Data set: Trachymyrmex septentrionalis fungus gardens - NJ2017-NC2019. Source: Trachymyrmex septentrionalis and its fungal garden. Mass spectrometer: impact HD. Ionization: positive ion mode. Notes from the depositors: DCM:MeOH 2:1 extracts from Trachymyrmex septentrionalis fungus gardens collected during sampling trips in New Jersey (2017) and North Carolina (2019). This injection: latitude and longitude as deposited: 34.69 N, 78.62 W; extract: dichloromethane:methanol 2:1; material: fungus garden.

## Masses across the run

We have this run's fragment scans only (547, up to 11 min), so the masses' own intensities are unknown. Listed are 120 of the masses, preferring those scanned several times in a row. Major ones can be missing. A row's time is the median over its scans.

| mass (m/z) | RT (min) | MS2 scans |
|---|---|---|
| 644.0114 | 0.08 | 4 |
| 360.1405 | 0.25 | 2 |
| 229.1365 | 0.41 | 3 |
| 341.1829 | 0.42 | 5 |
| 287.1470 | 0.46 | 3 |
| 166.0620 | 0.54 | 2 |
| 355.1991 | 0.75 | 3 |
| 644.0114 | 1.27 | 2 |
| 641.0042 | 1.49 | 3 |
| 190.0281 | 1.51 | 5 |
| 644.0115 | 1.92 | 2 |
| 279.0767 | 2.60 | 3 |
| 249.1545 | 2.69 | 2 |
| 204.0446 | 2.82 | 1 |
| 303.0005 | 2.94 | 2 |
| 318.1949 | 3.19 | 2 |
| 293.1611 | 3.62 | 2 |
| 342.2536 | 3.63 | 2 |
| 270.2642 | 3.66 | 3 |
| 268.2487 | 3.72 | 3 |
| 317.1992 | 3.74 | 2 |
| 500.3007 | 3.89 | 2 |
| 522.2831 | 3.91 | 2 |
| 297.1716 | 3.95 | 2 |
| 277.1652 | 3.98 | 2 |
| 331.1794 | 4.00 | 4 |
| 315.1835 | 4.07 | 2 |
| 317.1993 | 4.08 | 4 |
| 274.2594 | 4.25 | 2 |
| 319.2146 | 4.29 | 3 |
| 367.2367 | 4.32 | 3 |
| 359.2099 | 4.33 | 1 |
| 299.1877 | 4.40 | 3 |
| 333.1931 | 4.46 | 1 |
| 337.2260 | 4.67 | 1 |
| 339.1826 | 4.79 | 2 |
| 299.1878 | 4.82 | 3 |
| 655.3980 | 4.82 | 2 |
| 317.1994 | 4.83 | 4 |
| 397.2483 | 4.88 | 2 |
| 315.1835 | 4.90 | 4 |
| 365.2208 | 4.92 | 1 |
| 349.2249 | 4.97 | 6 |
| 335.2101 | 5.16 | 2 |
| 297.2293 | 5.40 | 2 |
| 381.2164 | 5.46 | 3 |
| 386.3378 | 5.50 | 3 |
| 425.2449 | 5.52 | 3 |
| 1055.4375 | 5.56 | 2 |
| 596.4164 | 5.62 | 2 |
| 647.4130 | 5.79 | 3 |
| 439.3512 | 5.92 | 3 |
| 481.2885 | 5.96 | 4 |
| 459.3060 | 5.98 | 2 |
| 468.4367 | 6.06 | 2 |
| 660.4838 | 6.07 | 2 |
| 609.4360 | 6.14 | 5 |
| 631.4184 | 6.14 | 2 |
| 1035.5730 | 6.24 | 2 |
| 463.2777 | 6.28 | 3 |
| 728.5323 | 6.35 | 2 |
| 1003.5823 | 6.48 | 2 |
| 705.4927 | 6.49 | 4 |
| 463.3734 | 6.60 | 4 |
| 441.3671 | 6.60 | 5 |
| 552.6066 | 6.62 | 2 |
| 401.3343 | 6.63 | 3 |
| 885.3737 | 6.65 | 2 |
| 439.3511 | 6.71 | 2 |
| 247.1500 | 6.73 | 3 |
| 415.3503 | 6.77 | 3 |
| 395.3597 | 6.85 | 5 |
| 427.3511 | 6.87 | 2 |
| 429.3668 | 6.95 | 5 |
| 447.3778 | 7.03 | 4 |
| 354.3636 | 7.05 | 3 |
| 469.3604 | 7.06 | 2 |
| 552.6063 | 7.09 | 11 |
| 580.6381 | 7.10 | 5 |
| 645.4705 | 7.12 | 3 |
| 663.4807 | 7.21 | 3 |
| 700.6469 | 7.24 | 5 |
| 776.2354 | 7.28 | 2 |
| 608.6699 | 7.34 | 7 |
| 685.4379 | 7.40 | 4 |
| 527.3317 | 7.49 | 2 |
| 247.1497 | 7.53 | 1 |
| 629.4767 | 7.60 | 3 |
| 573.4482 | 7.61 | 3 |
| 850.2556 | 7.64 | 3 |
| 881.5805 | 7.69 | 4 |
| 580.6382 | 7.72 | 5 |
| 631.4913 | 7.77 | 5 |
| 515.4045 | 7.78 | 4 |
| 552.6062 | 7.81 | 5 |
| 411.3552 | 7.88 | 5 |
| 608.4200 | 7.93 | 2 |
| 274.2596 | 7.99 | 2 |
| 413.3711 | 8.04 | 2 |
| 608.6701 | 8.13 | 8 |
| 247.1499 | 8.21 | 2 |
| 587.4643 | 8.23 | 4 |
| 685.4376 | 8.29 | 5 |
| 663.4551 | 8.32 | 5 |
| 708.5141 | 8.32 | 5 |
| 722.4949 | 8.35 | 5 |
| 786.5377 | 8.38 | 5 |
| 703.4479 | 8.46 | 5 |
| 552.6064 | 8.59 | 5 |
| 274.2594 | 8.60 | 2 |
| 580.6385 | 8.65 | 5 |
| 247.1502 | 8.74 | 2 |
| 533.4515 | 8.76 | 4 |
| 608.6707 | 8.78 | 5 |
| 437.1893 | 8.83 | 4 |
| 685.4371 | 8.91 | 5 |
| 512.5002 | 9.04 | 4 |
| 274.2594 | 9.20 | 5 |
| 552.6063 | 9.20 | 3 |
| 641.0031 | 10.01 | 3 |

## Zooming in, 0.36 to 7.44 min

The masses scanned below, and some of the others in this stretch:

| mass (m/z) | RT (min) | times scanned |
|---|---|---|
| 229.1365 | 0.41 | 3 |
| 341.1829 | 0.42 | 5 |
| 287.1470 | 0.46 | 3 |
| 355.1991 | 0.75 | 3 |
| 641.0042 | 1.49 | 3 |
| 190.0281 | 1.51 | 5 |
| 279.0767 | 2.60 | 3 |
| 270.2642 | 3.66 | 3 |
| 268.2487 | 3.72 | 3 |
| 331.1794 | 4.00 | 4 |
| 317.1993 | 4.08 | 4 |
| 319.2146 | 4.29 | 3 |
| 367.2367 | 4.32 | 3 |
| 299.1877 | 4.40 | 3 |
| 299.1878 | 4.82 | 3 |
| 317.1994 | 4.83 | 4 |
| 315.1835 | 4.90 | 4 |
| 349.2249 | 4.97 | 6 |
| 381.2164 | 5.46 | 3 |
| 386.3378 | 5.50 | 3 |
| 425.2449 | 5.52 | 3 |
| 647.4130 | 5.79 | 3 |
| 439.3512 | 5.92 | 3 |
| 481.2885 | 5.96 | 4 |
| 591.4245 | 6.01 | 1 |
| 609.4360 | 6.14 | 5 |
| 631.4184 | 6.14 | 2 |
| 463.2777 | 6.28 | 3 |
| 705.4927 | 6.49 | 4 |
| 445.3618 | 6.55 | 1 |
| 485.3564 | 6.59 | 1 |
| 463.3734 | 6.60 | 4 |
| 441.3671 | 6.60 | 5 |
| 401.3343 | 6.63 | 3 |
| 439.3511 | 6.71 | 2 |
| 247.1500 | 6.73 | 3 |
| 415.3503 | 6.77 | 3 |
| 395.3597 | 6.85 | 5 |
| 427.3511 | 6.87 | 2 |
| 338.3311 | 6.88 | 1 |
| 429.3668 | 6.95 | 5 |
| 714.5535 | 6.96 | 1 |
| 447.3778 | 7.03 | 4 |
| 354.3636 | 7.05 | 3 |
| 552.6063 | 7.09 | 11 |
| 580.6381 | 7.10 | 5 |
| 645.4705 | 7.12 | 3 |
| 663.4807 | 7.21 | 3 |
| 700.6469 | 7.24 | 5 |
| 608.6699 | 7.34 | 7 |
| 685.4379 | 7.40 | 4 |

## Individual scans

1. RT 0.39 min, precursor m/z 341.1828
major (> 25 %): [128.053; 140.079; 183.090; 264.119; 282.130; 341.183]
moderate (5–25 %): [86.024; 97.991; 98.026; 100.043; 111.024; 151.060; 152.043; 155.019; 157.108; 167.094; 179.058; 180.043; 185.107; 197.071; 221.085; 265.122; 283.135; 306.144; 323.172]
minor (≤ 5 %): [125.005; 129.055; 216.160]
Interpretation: Mass differences fit H2O + NH3 to 306.144. By mass alone: 157.108 C6H13N4O+, 151.060 C5H11O5+, 86.024 C3H4NO2+.

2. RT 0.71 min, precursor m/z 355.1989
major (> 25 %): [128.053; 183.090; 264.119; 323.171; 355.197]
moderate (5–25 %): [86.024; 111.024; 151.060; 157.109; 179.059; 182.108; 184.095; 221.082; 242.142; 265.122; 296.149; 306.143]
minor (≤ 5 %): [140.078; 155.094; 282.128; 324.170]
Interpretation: By mass alone: 157.109 C6H13N4O+, 151.060 C5H11O5+.

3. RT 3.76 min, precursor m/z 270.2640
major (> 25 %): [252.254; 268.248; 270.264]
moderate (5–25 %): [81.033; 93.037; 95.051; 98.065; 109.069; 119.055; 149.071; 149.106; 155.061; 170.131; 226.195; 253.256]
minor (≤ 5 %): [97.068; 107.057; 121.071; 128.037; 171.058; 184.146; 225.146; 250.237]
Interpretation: Mass differences fit H2O to 252.254.

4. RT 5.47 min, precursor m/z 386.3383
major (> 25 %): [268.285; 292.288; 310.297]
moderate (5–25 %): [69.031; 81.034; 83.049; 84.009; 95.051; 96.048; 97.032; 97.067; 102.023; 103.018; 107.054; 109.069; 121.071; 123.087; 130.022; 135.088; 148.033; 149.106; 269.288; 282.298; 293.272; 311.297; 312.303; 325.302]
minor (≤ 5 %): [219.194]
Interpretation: By mass alone: 83.049 C5H7O+, 81.034 C5H5O+.

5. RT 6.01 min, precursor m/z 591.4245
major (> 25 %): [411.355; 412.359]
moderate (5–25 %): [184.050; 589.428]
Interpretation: Tentative composition C35H59O7+. This scan alone may not settle the call. Much of the strong signal is not assigned to this ion.

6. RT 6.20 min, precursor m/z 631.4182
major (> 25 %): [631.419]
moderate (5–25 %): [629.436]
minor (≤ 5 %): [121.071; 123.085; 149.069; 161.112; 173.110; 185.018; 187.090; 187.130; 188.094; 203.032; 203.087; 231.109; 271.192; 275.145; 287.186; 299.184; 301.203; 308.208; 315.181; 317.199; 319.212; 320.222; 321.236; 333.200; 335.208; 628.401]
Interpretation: Tentative composition C35H60NaO8+. This scan alone may not settle the call.

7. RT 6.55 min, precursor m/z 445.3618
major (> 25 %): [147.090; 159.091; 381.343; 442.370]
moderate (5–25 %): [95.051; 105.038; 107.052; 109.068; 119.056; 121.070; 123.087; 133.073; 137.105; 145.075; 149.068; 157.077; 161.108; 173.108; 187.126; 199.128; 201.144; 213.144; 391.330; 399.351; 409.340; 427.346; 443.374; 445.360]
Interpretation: Mass differences fit 2 H2O to 409.340, 3 H2O to 391.330. By mass alone: 159.091 C10H11N2+. Often a marker: 159.091 (tryptophan immonium); isomers are possible.

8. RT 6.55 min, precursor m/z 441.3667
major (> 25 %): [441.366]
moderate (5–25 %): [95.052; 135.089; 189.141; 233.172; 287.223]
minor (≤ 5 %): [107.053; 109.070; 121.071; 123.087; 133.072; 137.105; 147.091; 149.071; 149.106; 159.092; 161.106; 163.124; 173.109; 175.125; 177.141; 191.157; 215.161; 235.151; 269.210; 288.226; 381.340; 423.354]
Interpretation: By mass alone: 159.092 C10H11N2+, 149.071 C8H9N2O+. Often a marker: 159.092 (tryptophan immonium); isomers are possible.

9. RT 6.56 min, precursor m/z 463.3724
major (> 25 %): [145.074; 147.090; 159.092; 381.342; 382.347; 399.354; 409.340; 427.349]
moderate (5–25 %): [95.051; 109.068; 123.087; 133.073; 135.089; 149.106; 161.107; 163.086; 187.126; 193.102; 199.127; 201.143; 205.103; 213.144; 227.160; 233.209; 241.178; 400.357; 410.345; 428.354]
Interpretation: Mass differences fit 2 H2O to 427.349, 3 H2O to 409.340. By mass alone: 163.086 C9H11N2O+, 161.107 C10H13N2+, 159.092 C10H11N2+. Often a marker: 159.092 (tryptophan immonium); isomers are possible.

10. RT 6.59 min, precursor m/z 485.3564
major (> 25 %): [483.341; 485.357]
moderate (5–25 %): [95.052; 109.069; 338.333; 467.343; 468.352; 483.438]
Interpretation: Formula candidates: C30H49N2OS+, score 0.09.

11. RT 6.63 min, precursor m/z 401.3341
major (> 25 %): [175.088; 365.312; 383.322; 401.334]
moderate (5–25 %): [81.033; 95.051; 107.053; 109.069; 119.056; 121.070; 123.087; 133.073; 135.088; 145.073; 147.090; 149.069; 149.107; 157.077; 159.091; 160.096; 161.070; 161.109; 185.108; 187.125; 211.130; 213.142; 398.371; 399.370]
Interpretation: Mass differences fit H2O to 383.322, 2 H2O to 365.312. By mass alone: 159.091 C10H11N2+, 149.107 C9H13N2+, 81.033 C5H5O+. Often a marker: 159.091 (tryptophan immonium); isomers are possible.

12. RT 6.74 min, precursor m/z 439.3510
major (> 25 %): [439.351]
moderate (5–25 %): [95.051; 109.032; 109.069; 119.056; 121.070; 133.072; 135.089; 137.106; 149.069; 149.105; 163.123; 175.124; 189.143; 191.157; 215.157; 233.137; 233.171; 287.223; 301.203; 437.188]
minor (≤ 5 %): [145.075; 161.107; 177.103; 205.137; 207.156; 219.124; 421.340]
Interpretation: Mass differences fit H2O to 421.340. By mass alone: 163.123 C10H15N2+.

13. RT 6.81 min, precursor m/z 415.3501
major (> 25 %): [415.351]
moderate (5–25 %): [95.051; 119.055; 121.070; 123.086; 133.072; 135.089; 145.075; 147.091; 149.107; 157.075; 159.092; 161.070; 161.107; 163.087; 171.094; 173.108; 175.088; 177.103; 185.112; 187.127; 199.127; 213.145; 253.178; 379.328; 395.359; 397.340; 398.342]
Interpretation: Mass differences fit 2 H2O to 379.328. By mass alone: 173.108 C11H13N2+, 161.070 C9H9N2O+, 159.092 C10H11N2+. Often a marker: 159.092 (tryptophan immonium); isomers are possible.

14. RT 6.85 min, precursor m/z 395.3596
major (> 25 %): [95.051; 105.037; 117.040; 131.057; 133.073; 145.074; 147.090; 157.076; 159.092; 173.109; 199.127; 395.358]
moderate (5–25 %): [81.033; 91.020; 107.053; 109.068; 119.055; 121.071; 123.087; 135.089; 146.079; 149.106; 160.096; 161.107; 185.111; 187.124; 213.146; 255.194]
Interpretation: By mass alone: 161.107 C10H13N2+, 159.092 C10H11N2+, 157.076 C10H9N2+, 81.033 C5H5O+. Often a marker: 159.092 (tryptophan immonium); isomers are possible.

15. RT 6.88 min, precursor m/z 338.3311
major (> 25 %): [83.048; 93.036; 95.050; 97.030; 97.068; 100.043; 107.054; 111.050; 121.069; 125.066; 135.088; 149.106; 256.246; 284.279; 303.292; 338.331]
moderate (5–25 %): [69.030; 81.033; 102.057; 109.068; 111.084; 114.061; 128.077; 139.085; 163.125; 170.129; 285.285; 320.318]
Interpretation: By mass alone: 81.033 C5H5O+.

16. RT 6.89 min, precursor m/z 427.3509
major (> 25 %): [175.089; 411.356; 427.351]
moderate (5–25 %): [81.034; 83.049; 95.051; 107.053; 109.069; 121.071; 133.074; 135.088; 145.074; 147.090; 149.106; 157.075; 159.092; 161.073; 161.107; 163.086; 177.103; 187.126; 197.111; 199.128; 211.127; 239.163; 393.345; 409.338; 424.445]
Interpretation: By mass alone: 161.107 C10H13N2+, 159.092 C10H11N2+, 83.049 C5H7O+. Often a marker: 159.092 (tryptophan immonium); isomers are possible.

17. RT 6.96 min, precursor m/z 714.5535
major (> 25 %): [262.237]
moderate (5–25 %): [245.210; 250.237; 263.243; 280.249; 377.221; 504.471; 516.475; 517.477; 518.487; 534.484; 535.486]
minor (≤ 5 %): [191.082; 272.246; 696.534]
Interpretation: Ion C40H76NO9+, likely [M+H]+ of C40H75NO9; structure open. Estimated probability 0.80.
Peak formulas, by exact mass: m/z 262.237 C14H32NO3+; m/z 245.210 C14H29O3+

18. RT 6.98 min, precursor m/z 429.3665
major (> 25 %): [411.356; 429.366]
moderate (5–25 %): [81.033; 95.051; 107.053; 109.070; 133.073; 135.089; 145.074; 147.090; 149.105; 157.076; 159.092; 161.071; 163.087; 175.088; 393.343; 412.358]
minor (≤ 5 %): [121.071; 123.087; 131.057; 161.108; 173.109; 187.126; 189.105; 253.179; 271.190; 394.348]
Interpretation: Mass differences fit H2O to 411.356. By mass alone: 161.071 C9H9N2O+, 159.092 C10H11N2+, 157.076 C10H9N2+, 81.033 C5H5O+. Often a marker: 159.092 (tryptophan immonium); isomers are possible.

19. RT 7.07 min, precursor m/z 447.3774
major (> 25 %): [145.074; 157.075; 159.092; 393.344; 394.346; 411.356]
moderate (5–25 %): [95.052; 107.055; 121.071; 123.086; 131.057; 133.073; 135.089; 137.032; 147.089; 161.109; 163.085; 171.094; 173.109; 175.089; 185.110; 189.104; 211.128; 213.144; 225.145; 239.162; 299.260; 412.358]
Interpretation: Mass differences fit 2 H2O to 411.356, 3 H2O to 393.344. By mass alone: 159.092 C10H11N2+. Often a marker: 159.092 (tryptophan immonium); isomers are possible.

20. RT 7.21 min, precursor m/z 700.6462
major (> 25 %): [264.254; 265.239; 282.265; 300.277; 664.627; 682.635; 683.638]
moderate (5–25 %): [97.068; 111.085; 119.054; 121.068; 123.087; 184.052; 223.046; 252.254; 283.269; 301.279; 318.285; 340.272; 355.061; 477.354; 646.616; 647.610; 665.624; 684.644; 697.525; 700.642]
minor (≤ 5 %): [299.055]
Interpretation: Tentative composition C42H86NO6+. This scan alone may not settle the call. Much of the strong signal is not assigned to this ion.

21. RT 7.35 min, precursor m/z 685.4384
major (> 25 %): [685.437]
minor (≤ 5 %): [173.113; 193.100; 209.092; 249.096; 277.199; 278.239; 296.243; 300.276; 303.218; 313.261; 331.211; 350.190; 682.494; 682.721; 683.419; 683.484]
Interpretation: Tentative composition C42H63NaO4P+. Another ion of the same compound would help confirm this.

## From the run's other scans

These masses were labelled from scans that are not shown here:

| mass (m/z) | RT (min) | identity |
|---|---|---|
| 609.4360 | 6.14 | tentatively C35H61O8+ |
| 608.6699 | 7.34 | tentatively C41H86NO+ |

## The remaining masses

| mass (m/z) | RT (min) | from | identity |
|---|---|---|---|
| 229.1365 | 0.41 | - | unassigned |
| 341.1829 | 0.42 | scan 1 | unassigned |
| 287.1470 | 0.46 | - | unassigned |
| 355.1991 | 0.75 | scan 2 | unassigned |
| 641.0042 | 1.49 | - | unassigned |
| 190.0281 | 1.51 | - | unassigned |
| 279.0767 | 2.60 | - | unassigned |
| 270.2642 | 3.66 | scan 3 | unassigned |
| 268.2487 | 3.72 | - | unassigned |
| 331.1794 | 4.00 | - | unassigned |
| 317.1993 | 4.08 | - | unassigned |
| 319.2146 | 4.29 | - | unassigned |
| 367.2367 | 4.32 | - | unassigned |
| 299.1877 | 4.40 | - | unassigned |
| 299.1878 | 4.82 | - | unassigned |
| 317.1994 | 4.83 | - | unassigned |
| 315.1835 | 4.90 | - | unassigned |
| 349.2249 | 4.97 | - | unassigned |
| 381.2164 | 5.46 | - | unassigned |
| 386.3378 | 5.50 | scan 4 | unassigned |
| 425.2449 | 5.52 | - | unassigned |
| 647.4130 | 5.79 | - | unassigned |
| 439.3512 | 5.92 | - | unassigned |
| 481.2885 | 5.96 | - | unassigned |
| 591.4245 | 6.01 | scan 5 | tentatively C35H59O7+ (the spectrum may be mixed) |
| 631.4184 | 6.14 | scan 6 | tentatively C35H60NaO8+ |
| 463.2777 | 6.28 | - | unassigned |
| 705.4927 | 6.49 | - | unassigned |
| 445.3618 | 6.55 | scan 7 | unassigned |
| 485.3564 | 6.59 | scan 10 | unassigned |
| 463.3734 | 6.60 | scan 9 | unassigned |
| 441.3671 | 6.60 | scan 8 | unassigned |
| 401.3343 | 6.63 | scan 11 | unassigned |
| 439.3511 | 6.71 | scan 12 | unassigned |
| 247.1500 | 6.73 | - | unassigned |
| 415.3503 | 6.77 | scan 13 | unassigned |
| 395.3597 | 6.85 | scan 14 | unassigned |
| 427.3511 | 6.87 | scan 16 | unassigned |
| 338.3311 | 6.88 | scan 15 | unassigned |
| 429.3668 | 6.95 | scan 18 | unassigned |
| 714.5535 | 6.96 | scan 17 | probably C40H75NO9 [M+H]+ |
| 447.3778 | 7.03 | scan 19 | unassigned |
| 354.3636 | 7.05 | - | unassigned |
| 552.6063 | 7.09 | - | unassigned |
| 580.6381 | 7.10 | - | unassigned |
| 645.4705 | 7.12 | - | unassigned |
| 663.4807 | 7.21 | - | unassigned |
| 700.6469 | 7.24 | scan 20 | tentatively C42H86NO6+ (the spectrum may be mixed) |
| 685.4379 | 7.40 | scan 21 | tentatively C42H63NaO4P+ |